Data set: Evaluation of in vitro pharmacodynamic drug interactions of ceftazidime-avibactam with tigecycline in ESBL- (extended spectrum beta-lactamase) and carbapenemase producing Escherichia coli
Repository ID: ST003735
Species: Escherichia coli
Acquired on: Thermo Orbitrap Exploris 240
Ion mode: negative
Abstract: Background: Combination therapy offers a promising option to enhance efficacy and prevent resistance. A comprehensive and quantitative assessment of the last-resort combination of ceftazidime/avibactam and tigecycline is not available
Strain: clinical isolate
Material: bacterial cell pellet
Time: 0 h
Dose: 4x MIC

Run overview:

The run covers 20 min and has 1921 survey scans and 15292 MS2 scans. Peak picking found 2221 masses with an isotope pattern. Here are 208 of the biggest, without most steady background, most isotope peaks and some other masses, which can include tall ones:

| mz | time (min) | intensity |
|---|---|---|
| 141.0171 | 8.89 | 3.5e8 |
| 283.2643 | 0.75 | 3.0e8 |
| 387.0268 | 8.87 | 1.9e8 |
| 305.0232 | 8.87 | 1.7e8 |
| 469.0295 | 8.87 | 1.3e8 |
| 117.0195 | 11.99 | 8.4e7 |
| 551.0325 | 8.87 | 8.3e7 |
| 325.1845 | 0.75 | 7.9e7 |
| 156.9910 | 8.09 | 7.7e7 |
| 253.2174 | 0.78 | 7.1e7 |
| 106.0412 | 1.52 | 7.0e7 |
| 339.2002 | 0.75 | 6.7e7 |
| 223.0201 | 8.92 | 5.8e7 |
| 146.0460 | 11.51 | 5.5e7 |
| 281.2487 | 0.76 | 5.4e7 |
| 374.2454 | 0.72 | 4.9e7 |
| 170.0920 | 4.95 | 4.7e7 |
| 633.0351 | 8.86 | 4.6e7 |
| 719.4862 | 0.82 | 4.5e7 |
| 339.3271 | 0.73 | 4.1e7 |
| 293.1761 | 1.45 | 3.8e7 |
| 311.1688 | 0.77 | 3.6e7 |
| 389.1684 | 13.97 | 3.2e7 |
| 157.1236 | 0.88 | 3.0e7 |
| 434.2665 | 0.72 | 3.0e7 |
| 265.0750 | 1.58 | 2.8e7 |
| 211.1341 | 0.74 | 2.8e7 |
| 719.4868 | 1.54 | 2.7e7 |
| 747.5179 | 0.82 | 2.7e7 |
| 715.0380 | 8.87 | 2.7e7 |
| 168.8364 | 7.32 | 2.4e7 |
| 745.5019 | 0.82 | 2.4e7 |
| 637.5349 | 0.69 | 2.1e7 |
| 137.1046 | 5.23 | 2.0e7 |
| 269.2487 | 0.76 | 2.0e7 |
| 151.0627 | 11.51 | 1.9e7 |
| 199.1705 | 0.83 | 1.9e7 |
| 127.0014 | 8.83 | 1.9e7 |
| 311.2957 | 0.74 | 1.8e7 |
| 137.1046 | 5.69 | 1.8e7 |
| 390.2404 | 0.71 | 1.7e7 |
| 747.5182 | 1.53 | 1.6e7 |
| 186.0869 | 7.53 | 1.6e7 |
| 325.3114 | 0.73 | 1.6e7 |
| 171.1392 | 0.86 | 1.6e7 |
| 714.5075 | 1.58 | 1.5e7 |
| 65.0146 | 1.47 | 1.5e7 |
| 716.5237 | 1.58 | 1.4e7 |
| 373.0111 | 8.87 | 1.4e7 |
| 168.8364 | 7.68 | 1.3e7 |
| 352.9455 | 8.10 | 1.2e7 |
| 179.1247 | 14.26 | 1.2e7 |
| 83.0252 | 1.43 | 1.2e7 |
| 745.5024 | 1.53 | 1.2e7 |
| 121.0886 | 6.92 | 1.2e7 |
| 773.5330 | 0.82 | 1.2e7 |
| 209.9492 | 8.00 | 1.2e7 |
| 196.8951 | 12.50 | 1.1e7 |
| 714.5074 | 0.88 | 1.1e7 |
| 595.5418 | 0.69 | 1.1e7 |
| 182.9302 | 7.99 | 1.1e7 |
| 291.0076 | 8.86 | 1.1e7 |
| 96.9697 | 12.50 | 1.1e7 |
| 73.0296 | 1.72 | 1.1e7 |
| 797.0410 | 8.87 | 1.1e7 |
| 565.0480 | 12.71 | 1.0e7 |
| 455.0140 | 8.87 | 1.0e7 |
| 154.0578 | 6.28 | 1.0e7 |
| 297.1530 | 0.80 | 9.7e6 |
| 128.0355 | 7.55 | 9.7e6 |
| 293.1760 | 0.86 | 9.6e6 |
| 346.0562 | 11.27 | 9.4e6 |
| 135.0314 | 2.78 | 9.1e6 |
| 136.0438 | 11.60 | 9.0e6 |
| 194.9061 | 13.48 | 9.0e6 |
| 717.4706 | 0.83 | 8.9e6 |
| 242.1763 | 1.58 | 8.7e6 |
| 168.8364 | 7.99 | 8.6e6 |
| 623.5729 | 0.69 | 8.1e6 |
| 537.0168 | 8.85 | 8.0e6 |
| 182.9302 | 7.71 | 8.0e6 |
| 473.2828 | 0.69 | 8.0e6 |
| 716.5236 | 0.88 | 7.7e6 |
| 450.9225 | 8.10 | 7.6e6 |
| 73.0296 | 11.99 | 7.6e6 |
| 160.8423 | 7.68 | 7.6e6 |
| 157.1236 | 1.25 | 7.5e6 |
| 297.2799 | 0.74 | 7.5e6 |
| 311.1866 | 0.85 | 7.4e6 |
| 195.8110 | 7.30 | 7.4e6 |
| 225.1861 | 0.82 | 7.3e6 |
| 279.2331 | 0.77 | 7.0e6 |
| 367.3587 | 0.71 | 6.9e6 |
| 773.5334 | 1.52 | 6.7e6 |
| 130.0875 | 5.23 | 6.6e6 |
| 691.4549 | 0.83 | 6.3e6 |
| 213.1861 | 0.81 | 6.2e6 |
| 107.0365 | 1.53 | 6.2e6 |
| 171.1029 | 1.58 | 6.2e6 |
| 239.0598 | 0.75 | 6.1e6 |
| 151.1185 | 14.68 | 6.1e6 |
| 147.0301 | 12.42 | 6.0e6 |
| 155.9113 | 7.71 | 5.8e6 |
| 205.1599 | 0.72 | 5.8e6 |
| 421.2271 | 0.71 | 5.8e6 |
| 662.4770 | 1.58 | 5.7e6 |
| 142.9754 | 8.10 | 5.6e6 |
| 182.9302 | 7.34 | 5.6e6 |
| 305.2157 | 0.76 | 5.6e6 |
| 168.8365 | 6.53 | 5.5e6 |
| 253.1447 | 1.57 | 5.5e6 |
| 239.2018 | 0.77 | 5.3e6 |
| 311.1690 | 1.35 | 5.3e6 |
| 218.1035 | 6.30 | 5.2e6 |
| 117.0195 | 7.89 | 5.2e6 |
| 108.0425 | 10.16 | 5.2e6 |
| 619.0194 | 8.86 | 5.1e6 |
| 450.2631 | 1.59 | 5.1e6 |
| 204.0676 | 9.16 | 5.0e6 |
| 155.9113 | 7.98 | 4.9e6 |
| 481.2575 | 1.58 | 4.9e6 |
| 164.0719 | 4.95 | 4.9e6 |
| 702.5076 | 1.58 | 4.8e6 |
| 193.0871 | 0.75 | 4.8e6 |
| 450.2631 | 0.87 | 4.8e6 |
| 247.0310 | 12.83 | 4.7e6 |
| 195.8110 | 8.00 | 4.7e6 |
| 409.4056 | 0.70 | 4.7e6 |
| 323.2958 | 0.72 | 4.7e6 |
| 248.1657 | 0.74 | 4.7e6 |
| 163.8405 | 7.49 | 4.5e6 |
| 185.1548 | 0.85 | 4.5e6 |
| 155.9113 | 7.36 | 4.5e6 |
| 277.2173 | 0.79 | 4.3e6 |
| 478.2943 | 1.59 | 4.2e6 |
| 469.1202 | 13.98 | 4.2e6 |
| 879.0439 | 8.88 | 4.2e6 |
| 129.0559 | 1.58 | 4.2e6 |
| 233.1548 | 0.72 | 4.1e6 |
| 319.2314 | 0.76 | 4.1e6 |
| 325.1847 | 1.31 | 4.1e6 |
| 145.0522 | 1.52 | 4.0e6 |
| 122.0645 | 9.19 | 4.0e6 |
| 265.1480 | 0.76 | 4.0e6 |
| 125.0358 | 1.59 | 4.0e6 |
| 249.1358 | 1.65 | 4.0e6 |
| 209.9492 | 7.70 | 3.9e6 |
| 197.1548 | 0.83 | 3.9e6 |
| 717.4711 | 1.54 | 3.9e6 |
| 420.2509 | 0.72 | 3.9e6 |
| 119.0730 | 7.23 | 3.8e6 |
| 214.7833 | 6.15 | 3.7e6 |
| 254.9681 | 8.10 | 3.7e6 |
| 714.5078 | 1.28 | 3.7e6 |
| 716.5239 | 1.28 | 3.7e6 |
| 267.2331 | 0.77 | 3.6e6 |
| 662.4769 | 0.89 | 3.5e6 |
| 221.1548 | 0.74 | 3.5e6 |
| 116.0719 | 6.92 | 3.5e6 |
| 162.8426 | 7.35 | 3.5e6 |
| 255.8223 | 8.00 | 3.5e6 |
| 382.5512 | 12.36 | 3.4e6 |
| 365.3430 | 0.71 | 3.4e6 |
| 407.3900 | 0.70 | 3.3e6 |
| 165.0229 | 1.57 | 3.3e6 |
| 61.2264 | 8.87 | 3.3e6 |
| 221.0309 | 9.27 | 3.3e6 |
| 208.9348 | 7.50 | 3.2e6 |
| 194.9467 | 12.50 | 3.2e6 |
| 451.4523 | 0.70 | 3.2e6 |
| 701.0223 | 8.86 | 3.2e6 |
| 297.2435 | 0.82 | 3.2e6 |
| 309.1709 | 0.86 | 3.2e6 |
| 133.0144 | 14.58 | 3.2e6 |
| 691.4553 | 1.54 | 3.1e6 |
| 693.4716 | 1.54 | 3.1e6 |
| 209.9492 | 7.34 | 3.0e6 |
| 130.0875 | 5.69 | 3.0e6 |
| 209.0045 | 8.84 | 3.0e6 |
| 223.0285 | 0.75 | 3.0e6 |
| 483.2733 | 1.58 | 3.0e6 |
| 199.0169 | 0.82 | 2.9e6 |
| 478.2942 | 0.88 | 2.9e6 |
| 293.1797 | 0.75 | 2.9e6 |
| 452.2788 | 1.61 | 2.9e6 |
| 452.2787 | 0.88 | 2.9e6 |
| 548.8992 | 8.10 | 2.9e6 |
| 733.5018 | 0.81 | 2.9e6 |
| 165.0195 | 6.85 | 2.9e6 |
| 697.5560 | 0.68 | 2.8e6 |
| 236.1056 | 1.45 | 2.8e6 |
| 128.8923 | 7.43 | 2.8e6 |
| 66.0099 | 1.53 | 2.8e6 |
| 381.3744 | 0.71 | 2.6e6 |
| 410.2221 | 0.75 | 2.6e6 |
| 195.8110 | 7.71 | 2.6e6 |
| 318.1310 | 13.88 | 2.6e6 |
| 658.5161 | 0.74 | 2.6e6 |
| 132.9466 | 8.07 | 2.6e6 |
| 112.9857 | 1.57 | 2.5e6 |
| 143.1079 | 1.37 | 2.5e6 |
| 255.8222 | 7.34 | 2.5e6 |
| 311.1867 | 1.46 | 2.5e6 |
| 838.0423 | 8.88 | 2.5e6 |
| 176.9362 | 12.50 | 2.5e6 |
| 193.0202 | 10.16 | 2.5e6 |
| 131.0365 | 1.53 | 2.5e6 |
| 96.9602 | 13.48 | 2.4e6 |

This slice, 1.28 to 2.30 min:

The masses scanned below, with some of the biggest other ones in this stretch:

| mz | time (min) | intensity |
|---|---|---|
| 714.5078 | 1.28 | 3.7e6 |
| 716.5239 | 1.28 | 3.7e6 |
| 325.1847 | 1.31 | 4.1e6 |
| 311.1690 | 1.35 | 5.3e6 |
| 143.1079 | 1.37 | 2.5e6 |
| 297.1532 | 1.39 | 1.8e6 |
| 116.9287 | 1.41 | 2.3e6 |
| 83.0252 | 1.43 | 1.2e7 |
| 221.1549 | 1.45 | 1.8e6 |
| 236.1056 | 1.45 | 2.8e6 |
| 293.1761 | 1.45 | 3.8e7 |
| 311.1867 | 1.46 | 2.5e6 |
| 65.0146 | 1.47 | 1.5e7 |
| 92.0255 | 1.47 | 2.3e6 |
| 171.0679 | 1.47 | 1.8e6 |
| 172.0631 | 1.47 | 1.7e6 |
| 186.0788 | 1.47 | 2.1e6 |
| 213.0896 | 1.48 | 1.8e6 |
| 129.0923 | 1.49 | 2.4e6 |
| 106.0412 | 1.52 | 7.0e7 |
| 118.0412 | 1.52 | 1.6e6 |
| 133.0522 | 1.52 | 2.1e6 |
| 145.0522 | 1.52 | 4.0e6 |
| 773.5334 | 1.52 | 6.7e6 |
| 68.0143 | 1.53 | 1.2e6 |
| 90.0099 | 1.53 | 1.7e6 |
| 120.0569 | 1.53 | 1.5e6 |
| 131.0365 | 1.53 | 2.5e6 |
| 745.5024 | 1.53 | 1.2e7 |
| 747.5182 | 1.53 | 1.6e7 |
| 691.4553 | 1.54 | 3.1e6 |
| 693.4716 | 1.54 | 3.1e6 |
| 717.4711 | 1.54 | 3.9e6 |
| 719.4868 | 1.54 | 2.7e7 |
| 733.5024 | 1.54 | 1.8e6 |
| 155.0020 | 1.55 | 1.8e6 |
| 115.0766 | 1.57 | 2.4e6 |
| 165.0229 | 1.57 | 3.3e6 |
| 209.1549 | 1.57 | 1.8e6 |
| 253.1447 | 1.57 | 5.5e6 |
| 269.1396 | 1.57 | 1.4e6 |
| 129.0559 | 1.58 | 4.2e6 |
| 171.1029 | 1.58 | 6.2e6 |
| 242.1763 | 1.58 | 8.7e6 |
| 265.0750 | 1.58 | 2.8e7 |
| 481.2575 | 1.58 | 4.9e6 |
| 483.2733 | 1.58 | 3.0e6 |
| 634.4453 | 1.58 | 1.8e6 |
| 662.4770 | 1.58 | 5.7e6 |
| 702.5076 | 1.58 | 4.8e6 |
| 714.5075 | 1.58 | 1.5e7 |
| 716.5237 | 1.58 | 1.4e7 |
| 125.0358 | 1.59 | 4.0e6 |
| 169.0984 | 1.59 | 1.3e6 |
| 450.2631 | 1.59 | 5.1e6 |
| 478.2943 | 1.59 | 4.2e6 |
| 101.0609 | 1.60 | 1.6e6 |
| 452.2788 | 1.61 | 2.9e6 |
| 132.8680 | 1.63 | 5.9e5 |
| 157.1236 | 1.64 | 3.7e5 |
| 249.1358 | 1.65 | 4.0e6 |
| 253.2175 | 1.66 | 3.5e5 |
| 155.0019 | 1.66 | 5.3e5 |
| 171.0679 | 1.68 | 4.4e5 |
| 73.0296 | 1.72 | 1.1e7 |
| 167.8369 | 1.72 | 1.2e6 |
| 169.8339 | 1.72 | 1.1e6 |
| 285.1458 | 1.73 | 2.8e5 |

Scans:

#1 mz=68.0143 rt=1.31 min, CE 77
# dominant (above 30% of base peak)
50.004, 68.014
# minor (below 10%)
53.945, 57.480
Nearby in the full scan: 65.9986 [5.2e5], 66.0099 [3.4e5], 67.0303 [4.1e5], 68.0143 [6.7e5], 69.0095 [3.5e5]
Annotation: C3H2NO-; most likely C3H3NO as [M-H]-. No structure assigned. This scan alone may not settle the call. (p = 0.90).
Peaks: 50.004 C3N- (loss of H2O); 68.014 C3H2NO- precursor
Chance of each structure for C3H3NO [M-H]-: Propiolamide, C#CC(N)=O 0.09; 3-oxopropanenitrile, N#CCC=O 0.07; 2-aminocycloprop-2-en-1-one, Nc1cc1=O 0.06; Acetyl cyanide, CC(=O)C#N 0.05; something else 0.73

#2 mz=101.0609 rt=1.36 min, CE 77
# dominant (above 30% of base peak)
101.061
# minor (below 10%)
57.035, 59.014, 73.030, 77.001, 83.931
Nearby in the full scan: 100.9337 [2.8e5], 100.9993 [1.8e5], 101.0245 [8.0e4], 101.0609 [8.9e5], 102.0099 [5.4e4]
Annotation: C5H9O2-; most likely C5H10O2 as [M-H]-. No structure assigned. (p = 0.95).
Peaks: 57.035 C3H5O- (loss of C2H4O); 59.014 C2H3O2- (loss of C3H6); 73.030 C3H5O2- (loss of C2H4); 101.061 C5H9O2- precursor
Chance of each structure for C5H10O2 [M-H]-: 2-methylbutanoate, CCC(C)C(=O)O 0.34; Pivalic acid, CC(C)(C)C(=O)O 0.09; Ethyl propionate, CCOC(=O)CC 0.06; something else 0.51

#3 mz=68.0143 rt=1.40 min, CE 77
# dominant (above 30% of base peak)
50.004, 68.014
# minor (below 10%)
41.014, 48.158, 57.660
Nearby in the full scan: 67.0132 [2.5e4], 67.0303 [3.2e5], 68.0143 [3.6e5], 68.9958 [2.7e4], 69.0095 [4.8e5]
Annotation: C3H2NO-; most likely C3H3NO as [M-H]-. No structure assigned. (p = 0.97).
Peaks: 50.004 C3N- (loss of H2O); 68.014 C3H2NO- precursor

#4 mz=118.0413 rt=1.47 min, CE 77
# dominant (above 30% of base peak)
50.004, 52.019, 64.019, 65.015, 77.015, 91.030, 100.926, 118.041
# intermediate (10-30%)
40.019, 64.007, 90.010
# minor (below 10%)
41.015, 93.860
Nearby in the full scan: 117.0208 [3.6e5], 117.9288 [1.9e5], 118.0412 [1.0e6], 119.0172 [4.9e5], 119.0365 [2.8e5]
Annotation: C6H4N3-; most likely C6H5N3 as [M-H]-. No structure assigned. (p = 0.97).
Peaks: 40.019 C2H2N- (loss of C4H2N2); 50.004 C3N- (loss of C3H4N2); 52.019 C3H2N- (loss of C3H2N2); 64.007 C3N2-•; 64.019 C4H2N- (loss of C2H2N2); 65.015 C3HN2- (loss of C3H3N); 77.015 C4HN2- (loss of C2H3N); 90.010 C4N3- (loss of C2H4); 91.030 C5H3N2- (loss of HCN); 118.041 C6H4N3- precursor
Chance of each structure for C6H5N3 [M-H]-: 5H-pyrrolo[2,3-b]pyrazine, c1cnc2[nH]ccc2n1 0.07; propane-1,1,3-tricarbonitrile, N#CCCC(C#N)C#N 0.05; Pyrazolopyrimidine, c1cnc2ccnn2c1 0.03; something else 0.85

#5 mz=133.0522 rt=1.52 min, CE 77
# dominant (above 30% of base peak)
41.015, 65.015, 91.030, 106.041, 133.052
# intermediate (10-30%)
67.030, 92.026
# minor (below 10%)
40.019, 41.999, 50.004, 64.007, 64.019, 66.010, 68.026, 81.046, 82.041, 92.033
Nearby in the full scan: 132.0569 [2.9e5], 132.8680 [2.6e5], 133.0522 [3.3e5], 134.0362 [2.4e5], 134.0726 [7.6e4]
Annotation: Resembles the [M-H]- spectrum of Adenine (Nc1ncnc2[nH]cnc12, m/z 134.0472); the precursor differs by +CH -N. (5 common, 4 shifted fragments) So [M-H]- of C6H6N4. Treat the relationship as a lead only.
Peaks: 40.019 C2H2N- (loss of C4H3N3); 50.004 C3N- (loss of C3H5N3); 64.019 C4H2N- (loss of C2H3N3); 65.015 C3HN2- (loss of C3H4N2); 67.030 C3H3N2- (loss of C3H2N2); 91.030 C5H3N2- (loss of CH2N2); 92.026 C4H2N3- (loss of C2H3N); 106.041 C5H4N3- (loss of HCN); 133.052 C6H5N4- precursor

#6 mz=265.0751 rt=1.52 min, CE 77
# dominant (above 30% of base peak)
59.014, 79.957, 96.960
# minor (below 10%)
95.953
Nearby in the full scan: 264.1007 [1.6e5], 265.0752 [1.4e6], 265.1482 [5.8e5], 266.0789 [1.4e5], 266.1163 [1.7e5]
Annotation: Ion formula probably C10H17O6S-. (p = 0.72).
Peaks: 59.014 C2H3O2-; 96.960 HO4S-

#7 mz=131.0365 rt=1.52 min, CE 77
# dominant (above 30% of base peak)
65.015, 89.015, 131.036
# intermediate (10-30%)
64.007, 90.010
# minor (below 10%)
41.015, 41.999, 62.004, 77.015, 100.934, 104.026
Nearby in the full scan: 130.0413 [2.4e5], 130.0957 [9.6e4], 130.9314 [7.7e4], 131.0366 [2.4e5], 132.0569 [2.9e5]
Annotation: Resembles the [M-H]- spectrum of Purine (c1ncc2[nH]cnc2n1, m/z 119.0363); the precursor differs by +C. 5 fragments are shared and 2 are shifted. Formula C6H4N4, [M-H]-. Treat the relationship as a lead only.
Peaks: 62.004 C4N- (loss of C2H3N3); 64.007 C3N2-•; 65.015 C3HN2- (loss of C3H2N2); 77.015 C4HN2- (loss of C2H2N2); 90.010 C4N3- (loss of C2H3N); 131.036 C6H3N4- precursor

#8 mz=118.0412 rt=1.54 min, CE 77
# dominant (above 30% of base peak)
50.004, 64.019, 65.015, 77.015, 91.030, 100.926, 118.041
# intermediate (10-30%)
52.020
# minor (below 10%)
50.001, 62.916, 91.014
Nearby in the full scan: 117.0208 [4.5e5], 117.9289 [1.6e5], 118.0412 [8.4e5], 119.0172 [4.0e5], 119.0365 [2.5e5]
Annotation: C6H4N3-; most likely C6H5N3 as [M-H]-. No structure assigned. (p = 0.96).
Peaks: 50.004 C3N- (loss of C3H4N2); 52.020 C3H2N- (loss of C3H2N2); 64.019 C4H2N- (loss of C2H2N2); 65.015 C3HN2- (loss of C3H3N); 77.015 C4HN2- (loss of C2H3N); 91.030 C5H3N2- (loss of HCN); 118.041 C6H4N3- precursor
Chance of each structure for C6H5N3 [M-H]-: 5H-pyrrolo[2,3-b]pyrazine, c1cnc2[nH]ccc2n1 0.07; propane-1,1,3-tricarbonitrile, N#CCCC(C#N)C#N 0.05; Pyrazolopyrimidine, c1cnc2ccnn2c1 0.03; something else 0.85

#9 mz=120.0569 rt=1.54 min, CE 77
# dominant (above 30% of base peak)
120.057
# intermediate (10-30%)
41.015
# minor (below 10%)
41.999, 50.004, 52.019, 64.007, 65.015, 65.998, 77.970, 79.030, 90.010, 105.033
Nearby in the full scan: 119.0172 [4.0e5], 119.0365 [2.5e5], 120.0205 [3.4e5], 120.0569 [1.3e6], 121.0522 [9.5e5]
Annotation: Composition C6H6N3-; not identified further. (p = 1.00).
Peaks: 50.004 C3N- (loss of C3H6N2); 52.019 C3H2N- (loss of C3H4N2); 64.007 C3N2-•; 65.015 C3HN2- (loss of C3H5N); 79.030 C4H3N2- (loss of C2H3N); 90.010 C4N3- (loss of C2H6); 105.033 C5H3N3-•; 120.057 C6H6N3- precursor

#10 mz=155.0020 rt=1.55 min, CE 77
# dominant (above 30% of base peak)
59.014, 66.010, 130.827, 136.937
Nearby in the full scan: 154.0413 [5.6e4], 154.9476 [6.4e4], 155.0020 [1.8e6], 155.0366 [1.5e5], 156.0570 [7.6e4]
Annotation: Ion formula probably C3H7O5S-.

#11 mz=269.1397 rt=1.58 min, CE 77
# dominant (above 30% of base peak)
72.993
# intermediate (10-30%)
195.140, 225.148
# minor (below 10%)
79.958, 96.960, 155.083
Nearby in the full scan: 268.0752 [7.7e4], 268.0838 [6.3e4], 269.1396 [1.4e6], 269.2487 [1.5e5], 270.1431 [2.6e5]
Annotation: Composition C14H21O5-; not identified further. (p = 1.00).
Peaks: 72.993 C2HO3-; 195.140 C12H19O2- (loss of C2H2O3)

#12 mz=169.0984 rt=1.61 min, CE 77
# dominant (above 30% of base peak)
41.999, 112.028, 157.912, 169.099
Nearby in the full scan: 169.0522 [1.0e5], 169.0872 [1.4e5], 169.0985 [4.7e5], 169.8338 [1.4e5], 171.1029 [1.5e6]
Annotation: C8H13N2O2-; most likely C8H14N2O2 as [M-H]-. No structure assigned. (p = 0.71).
Peaks: 41.999 CNO-; 112.028 C4H4N2O2-•; 169.099 C8H13N2O2- precursor

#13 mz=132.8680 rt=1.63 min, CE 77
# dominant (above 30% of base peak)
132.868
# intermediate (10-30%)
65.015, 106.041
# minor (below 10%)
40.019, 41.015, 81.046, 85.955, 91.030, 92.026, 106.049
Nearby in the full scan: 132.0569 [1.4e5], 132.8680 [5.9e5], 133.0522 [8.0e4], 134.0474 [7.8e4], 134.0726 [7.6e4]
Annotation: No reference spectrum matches. Formula: undetermined.

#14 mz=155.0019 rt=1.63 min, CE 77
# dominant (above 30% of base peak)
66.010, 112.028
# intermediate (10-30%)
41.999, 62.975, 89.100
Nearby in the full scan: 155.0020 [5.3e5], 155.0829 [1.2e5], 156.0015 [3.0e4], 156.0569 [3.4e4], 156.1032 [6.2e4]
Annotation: Ion formula probably C3H7O5S-. This scan alone may not settle the call. Much of the strong signal is not assigned to this ion.

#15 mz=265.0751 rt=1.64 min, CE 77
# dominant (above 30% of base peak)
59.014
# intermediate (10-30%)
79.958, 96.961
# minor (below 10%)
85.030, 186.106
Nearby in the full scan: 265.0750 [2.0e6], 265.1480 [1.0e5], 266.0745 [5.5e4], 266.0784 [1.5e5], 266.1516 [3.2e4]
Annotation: C10H17O6S-; most likely C10H18O6S as [M-H]-. No structure assigned. This scan alone may not settle the call. (p = 0.72).
Peaks: 59.014 C2H3O2-; 85.030 C4H5O2-; 96.961 HO4S-

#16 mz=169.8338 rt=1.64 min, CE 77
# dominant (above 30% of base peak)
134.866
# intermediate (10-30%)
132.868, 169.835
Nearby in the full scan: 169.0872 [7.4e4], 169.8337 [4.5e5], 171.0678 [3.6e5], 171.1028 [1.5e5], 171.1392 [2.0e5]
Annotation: Likely inorganic or metal-containing ion. This scan alone may not settle the call. (p = 0.78)

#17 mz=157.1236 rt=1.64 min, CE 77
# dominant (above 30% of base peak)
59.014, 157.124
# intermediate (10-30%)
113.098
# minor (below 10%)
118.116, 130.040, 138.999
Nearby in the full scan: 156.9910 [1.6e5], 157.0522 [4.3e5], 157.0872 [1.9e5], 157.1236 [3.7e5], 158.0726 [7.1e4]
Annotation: C9H17O2-; most likely C9H18O2 as [M-H]-. No structure assigned. (p = 0.90) The spectrum may be mixed.
Peaks: 59.014 C2H3O2- (loss of C7H14); 113.098 C7H13O- (loss of C2H4O); 157.124 C9H17O2- precursor
Chance of each structure for C9H18O2 [M-H]-: Heptyl acetate, CCCCCCCOC(C)=O 0.28; 3-Heptyl acetate, CCCCC(CC)OC(C)=O 0.03; something else 0.69

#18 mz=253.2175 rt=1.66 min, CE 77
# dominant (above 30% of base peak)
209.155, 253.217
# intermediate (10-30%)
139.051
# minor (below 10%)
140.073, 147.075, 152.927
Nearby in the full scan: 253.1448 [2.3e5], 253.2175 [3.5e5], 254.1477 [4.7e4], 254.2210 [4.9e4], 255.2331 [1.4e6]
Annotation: Composition C16H29O2-; not identified further. Possibly formed in the source.

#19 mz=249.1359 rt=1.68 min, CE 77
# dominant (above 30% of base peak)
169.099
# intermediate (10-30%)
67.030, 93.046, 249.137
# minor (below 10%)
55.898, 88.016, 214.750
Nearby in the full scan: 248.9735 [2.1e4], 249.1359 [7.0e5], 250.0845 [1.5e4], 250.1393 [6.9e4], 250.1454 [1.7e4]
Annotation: Tentatively Cyclo(histidyl-leucyl), CC(C)CC1NC(=O)C(Cc2cnc[nH]2)NC1=O or a related isomer (C12H18N4O2, [M-H]-). (p = 0.64). Class: Carboxylic acids and derivatives.
Peaks: 67.030 C3H3N2-; 93.046 C5H5N2-; 169.099 C8H13N2O2- (loss of C4H4N2); 249.137 C12H17N4O2- precursor

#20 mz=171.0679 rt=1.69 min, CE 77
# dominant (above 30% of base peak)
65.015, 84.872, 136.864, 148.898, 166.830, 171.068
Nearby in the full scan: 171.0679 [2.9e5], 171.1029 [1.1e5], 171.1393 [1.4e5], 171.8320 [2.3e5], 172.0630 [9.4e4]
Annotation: Composition C9H7N4-; not identified further. This scan alone may not settle the call.

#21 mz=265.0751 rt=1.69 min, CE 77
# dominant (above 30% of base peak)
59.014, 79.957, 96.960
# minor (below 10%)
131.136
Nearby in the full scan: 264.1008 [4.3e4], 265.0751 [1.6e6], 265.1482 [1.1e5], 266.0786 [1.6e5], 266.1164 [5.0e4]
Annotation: Ion formula probably C10H17O6S-. This scan alone may not settle the call. (p = 0.89).
Peaks: 59.014 C2H3O2-; 96.960 HO4S-

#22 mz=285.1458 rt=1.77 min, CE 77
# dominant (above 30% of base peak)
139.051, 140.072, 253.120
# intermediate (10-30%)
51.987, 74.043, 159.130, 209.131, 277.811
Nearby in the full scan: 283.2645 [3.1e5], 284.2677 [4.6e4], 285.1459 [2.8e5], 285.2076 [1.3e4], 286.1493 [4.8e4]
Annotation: C13H21N2O5-; most likely C13H22N2O5 as [M-H]-. No structure assigned. (p = 0.96). Class: Carboxylic acids and derivatives.
Peaks: 139.051 C6H7N2O2-; 140.072 C7H10NO2-; 253.120 C12H17N2O4- (loss of CH4O)

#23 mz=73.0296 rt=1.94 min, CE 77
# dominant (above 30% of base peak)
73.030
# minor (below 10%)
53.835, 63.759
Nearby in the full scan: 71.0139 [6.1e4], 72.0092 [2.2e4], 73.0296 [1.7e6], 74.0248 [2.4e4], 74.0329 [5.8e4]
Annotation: Composition C3H5O2-; not identified further. This scan alone may not settle the call.

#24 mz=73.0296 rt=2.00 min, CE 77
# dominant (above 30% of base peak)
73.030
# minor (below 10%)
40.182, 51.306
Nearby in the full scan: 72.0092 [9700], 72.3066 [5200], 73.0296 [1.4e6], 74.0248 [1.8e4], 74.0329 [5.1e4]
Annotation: Composition C3H5O2-; not identified further. This scan alone may not settle the call.

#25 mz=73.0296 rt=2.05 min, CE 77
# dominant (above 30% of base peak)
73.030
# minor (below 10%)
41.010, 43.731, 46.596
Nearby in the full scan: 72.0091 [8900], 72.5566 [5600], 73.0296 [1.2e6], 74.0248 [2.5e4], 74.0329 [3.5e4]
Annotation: Composition C3H5O2-; not identified further. This scan alone may not settle the call.

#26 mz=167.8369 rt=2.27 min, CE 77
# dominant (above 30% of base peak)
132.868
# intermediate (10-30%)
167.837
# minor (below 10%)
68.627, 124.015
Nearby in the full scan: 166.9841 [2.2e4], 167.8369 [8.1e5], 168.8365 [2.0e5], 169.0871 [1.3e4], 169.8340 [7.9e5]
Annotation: Likely inorganic or metal-containing ion. This scan alone may not settle the call. (p = 0.78)

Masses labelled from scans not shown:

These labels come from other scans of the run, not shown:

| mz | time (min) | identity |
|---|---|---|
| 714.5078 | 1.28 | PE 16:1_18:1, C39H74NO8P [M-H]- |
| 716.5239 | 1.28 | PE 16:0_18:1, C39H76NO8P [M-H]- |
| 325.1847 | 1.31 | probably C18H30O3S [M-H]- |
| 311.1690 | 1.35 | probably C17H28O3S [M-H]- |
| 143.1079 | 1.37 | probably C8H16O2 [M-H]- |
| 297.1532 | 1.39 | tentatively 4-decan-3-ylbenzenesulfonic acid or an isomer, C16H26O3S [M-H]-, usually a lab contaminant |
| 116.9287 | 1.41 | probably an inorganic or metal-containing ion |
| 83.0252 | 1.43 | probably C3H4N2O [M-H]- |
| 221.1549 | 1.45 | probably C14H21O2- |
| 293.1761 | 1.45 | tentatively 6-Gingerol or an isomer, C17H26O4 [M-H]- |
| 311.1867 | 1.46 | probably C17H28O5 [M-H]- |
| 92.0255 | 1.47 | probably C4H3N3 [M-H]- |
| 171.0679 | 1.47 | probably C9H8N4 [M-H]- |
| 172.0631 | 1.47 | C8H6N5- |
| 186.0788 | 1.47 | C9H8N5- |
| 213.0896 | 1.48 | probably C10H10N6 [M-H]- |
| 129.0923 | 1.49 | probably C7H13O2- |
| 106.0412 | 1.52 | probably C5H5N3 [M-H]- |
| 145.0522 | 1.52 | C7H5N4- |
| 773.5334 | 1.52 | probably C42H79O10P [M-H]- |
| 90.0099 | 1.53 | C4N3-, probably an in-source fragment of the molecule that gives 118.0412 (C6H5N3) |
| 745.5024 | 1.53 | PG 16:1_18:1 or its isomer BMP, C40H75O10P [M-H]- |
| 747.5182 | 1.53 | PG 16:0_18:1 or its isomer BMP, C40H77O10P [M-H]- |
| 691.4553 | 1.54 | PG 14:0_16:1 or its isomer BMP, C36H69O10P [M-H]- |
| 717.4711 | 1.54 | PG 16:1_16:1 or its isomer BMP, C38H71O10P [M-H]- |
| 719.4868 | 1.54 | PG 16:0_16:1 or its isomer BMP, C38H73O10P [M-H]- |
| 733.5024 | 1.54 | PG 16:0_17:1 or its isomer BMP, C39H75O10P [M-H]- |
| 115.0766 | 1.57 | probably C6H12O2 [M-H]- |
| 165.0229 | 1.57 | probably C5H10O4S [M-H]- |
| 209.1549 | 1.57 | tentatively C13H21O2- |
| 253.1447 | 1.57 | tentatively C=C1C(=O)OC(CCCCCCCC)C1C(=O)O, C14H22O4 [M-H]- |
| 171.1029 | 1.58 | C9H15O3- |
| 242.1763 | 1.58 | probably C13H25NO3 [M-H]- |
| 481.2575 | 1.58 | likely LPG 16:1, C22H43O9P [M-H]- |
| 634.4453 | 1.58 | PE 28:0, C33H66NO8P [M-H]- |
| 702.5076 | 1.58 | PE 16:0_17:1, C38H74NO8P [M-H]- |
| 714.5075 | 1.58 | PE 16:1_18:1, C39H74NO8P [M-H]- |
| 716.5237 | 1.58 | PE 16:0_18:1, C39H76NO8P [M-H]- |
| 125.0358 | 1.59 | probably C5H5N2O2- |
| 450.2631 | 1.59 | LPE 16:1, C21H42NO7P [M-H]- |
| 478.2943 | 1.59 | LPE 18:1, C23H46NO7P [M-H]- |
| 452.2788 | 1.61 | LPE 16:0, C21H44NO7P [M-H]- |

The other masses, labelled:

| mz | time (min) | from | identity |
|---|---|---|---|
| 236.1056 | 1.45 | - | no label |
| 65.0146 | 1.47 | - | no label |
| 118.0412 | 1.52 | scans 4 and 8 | probably C6H5N3 [M-H]- |
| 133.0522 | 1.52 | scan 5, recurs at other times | probably C6H6N4 [M-H]- (perhaps background, or a peak's tail) |
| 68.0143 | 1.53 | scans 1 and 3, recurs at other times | probably C3H3NO [M-H]- (perhaps background, or a peak's tail) |
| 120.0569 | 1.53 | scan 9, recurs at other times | C6H6N3- (perhaps background, or a peak's tail) |
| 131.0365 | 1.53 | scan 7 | probably C6H4N4 [M-H]- |
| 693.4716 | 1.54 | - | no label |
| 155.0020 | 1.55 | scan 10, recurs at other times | tentatively C3H7O5S- (perhaps background, or a peak's tail) |
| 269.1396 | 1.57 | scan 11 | C14H21O5- |
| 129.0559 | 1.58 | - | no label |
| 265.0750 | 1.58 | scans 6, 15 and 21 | probably C10H18O6S [M-H]- |
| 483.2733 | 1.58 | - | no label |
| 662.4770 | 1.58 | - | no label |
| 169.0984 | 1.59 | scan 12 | probably C8H14N2O2 [M-H]- |
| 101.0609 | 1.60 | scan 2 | probably C5H10O2 [M-H]- |
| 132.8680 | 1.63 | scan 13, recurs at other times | no label (perhaps background, or a peak's tail) |
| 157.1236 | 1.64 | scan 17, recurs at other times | probably C9H18O2 [M-H]- (the spectrum may be mixed) (perhaps background, or a peak's tail) |
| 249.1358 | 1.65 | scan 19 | tentatively Cyclo(histidyl-leucyl) or an isomer, C12H18N4O2 [M-H]- |
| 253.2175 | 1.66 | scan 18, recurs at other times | probably C16H29O2- (perhaps background, or a peak's tail) |
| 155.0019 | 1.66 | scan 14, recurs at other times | tentatively C3H7O5S- (the spectrum may be mixed) (perhaps background, or a peak's tail) |
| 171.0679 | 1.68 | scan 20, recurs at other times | probably C9H7N4- (perhaps background, or a peak's tail) |
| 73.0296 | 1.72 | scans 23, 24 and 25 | probably C3H5O2- |
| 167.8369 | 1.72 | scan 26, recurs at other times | probably an inorganic or metal-containing ion (perhaps background, or a peak's tail) |
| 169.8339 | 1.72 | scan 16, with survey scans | probably an isotope peak of 167.8369 |
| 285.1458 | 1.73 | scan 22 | probably C13H22N2O5 [M-H]- |

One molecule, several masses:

- At 1.52 min, 2 masses probably come from one molecule, C6H5N3: 118.0412 [M-H]- and 90.0099 fragment.